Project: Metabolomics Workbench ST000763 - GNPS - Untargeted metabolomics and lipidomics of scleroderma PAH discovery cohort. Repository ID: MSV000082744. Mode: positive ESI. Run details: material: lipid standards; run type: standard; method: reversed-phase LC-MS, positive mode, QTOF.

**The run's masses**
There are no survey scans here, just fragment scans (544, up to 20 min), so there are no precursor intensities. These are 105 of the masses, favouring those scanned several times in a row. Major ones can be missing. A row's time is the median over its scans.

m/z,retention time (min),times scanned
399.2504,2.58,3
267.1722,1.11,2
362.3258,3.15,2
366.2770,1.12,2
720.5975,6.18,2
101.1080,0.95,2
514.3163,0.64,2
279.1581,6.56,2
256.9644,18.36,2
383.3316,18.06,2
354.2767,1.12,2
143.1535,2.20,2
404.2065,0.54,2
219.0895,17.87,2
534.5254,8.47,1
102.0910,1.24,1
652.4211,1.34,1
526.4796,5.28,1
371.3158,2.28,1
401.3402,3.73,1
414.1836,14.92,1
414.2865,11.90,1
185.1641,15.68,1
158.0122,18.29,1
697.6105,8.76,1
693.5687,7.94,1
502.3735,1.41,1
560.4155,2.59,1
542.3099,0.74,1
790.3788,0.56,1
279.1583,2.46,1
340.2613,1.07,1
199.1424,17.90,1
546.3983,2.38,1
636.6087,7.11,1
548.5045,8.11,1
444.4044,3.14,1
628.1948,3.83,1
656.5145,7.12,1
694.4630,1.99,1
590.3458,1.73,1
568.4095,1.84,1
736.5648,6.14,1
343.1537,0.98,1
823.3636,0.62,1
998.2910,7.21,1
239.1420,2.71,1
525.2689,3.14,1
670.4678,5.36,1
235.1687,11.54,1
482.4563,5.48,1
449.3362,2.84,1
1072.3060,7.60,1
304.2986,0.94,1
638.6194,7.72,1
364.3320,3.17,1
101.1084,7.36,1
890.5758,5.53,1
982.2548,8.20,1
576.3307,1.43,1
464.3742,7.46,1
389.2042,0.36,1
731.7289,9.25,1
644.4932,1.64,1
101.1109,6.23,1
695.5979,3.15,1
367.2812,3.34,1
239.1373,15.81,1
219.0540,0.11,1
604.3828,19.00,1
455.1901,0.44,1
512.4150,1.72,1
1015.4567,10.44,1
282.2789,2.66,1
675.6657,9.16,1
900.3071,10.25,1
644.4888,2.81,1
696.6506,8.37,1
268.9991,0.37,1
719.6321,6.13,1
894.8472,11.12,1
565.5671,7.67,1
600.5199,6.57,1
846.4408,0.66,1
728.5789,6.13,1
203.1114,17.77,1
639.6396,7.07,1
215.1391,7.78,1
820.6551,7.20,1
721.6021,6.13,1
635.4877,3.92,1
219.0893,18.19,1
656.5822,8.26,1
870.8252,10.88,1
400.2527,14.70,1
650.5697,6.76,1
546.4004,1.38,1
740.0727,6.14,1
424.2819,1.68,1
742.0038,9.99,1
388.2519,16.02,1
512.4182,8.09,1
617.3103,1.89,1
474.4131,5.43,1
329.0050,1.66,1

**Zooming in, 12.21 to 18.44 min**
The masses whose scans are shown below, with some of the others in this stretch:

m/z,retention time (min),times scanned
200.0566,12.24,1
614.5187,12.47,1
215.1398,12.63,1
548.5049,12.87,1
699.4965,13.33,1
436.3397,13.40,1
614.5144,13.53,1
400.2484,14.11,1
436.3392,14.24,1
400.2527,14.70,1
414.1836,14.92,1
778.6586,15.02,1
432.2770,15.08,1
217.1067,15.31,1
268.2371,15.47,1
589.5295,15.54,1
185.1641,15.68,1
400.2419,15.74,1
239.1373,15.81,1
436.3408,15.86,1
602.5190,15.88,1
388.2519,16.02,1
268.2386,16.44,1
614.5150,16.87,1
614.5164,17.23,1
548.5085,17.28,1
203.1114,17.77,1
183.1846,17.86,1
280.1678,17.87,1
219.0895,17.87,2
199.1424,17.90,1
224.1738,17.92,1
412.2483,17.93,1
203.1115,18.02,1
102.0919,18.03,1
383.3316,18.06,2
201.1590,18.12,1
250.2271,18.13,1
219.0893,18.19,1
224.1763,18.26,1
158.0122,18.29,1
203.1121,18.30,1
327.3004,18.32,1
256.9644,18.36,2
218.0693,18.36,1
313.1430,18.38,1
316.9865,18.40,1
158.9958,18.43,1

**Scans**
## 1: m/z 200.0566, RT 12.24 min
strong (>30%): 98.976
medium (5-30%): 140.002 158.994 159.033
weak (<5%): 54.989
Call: Probably not a sample metabolite as such: calcium adduct ion, CaC5H15NO3Na+.

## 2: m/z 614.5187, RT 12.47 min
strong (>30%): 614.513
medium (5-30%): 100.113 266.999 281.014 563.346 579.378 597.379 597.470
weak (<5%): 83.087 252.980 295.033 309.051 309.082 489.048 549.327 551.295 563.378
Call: By mass alone: 100.113 C6H14N+, 83.087 C6H11+. Formula: undetermined. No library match.

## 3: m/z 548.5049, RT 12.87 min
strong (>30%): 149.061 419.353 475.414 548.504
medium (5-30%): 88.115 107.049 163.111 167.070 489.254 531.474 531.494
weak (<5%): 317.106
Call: [M+NH4]+ of C35H62O3; probably Irganox 1076, CCCCCCCCCCCCCCCCCCOC(=O)CCc1cc(C(C)(C)C)c(O)c(C(C)(C)C)c1 or a near isomer.
Peak assignments:
107.049 C7H7O+
149.061 C9H9O2+
163.111 C11H15O+
167.070 C9H11O3+
419.353 C27H47O3+
475.414 C31H55O3+ (C4H11N lost)
531.474 C35H63O3+ (NH3 lost)
548.504 C35H66NO3+ precursor
Ranked candidates for C35H62O3 [M+NH4]+:
0.45 Irganox 1076, CCCCCCCCCCCCCCCCCCOC(=O)CCc1cc(C(C)(C)C)c(O)c(C(C)(C)C)c1
0.03 octadecyl 3-(2,3-ditert-butyl-4-hydroxyphenyl)propanoate, CCCCCCCCCCCCCCCCCCOC(=O)CCc1ccc(O)c(C(C)(C)C)c1C(C)(C)C
0.52 none of these

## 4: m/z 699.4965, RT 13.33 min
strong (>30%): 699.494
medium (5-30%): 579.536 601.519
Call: C37H73NaO8P+; most likely C37H73O8P as [M+Na]+. No structure assigned. Class: Glycerophospholipids.
Peak assignments:
579.536 C35H72NaO4+
601.519 C37H70NaO4+ (H3PO4 lost)
699.494 C37H73NaO8P+ precursor

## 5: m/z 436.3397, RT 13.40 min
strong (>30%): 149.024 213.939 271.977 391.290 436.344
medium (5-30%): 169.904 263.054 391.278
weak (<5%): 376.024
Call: Composition C26H46NO4+; not identified further. A better scan would help confirm this. Some main peaks are unassigned, so the spectrum may be mixed.

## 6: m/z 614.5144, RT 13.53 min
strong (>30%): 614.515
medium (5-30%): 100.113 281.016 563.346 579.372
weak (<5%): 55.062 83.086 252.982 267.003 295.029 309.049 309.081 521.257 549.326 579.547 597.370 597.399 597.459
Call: By mass alone: 100.113 C6H14N+, 83.086 C6H11+. Formula: undetermined. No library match.

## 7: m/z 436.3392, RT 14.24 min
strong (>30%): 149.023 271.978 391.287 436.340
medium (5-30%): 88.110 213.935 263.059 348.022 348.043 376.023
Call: Composition C26H46NO4+; not identified further. A better scan would help confirm this.

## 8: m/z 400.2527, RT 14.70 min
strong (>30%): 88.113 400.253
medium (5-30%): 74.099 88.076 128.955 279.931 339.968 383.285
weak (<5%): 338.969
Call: By mass alone: 88.113 C5H14N+, 88.076 C4H10NO+. Formula: undetermined. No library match.

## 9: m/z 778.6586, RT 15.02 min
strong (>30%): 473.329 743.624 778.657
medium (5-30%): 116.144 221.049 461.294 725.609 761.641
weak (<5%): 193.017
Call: Mass differences fit H2O + NH3 to 743.624. By mass alone: 116.144 C7H18N+. Formula: undetermined. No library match.

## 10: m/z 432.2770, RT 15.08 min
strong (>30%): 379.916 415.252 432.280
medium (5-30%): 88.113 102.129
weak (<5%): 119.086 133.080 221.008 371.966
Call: Mass differences fit NH3 to 415.252. By mass alone: 119.086 C9H11+, 102.129 C6H16N+, 88.113 C5H14N+. Formula: undetermined. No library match.

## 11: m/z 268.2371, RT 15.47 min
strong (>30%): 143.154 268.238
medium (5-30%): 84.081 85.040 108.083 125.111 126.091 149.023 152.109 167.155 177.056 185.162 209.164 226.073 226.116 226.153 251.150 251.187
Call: Mass differences fit C3H9N to 209.164. By mass alone: 143.154 C8H19N2+, 85.040 C3H5N2O+, 84.081 C5H10N+. Possible markers: 84.081 (lysine or pipecolate immonium). Formula: undetermined. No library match.

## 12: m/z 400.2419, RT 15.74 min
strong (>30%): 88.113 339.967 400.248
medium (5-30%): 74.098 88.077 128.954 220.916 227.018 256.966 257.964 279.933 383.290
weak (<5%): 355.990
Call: By mass alone: 88.113 C5H14N+, 74.098 C4H12N+. Formula: undetermined. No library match.

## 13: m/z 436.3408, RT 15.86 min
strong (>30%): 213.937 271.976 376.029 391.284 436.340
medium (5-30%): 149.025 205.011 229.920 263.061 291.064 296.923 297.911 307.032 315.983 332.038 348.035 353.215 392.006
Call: Best ion formula, uncertain: C26H46NO4+. Some main peaks are unassigned, so the spectrum may be mixed.

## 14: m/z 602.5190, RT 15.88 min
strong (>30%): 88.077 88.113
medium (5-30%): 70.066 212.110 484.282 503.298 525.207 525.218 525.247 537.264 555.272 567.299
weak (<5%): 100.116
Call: By mass alone: 88.113 C5H14N+, 88.077 C4H10NO+, 70.066 C4H8N+. Formula: undetermined. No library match.

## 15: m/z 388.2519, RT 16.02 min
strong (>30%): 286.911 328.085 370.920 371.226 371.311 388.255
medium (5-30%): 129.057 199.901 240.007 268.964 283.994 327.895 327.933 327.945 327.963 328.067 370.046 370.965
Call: Best ion formula, uncertain: C16H38NO9+. A better scan would help confirm this. Some main peaks are unassigned, so the spectrum may be mixed.

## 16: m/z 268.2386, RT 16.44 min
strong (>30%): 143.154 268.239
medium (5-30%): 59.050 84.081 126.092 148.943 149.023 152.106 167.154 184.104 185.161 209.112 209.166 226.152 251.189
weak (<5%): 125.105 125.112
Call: Mass differences fit C3H9N to 209.166. By mass alone: 167.154 C10H19N2+, 143.154 C8H19N2+, 126.092 C7H12NO+, 84.081 C5H10N+, 59.050 C3H7O+. Possible markers: 84.081 (lysine or pipecolate immonium). Candidate ion formulas, none certain: C15H30N3O+ 0.19. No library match.

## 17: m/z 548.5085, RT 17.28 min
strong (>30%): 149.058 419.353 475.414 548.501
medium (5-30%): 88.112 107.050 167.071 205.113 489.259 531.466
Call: [M+NH4]+ of C35H62O3; probably Irganox 1076, CCCCCCCCCCCCCCCCCCOC(=O)CCc1cc(C(C)(C)C)c(O)c(C(C)(C)C)c1 or a near isomer.
Peak assignments:
107.050 C7H7O+
167.071 C9H11O3+
419.353 C27H47O3+
475.414 C31H55O3+ (C4H11N lost)
548.501 C35H66NO3+ precursor
Ranked candidates for C35H62O3 [M+NH4]+:
0.40 Irganox 1076, CCCCCCCCCCCCCCCCCCOC(=O)CCc1cc(C(C)(C)C)c(O)c(C(C)(C)C)c1
0.60 none of these

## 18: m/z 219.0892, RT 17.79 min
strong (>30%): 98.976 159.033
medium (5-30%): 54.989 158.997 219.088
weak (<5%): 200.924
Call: Likely metal adduct ion.

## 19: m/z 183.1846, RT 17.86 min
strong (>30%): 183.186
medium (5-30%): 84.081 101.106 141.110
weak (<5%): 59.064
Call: Best ion formula, uncertain: C11H23N2+. A better scan would help confirm this.

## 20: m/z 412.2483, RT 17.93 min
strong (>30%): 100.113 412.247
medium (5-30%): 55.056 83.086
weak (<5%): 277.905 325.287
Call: Candidate ion formulas, none certain: C25H34NO4+ 0.52. The first would be C25H33NO4 as [M+H]+. Assuming C25H34NO4+: assigned product ions: 100.113 C6H14N+, 83.086 C6H11+. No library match.

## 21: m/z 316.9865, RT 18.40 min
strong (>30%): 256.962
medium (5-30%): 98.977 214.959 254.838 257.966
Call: Likely inorganic or metal-containing ion.

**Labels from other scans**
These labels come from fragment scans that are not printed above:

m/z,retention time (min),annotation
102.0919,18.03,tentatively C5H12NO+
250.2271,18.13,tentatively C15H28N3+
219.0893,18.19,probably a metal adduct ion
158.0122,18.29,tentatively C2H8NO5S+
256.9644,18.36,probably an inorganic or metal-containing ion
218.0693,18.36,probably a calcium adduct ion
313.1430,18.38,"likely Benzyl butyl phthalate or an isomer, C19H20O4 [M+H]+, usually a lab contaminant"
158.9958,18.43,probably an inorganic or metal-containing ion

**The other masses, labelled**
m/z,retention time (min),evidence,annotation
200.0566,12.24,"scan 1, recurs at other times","probably a calcium adduct ion (perhaps background, or a peak's tail)"
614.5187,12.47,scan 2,unassigned
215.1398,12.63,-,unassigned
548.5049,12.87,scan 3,"likely Irganox 1076 or an isomer, C35H62O3 [M+NH4]+, usually a lab contaminant"
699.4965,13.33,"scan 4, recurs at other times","probably C37H73O8P [M+Na]+ (perhaps background, or a peak's tail)"
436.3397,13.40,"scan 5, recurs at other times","probably C26H46NO4+ (the spectrum may be mixed) (perhaps background, or a peak's tail)"
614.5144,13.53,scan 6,unassigned
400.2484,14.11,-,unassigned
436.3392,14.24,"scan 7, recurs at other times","probably C26H46NO4+ (perhaps background, or a peak's tail)"
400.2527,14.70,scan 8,unassigned
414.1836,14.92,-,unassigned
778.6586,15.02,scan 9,unassigned
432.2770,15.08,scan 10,unassigned
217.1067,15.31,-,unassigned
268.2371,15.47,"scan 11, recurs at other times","unassigned (perhaps background, or a peak's tail)"
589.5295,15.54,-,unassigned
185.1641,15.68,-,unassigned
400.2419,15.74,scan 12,unassigned
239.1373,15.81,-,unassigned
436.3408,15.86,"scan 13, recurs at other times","tentatively C26H46NO4+ (the spectrum may be mixed) (perhaps background, or a peak's tail)"
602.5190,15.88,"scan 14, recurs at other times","unassigned (perhaps background, or a peak's tail)"
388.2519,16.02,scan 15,tentatively C16H38NO9+ (the spectrum may be mixed)
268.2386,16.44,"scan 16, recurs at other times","unassigned (perhaps background, or a peak's tail)"
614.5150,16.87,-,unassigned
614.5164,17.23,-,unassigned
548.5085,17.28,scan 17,"likely Irganox 1076 or an isomer, C35H62O3 [M+NH4]+, usually a lab contaminant"
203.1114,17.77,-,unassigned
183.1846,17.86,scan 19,tentatively C11H23N2+
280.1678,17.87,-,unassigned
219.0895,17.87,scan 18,probably a metal adduct ion
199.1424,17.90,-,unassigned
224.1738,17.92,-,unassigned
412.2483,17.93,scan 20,unassigned
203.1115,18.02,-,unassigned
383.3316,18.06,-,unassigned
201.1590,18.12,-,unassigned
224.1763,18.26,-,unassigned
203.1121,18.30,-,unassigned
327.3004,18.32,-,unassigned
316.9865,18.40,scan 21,probably an inorganic or metal-containing ion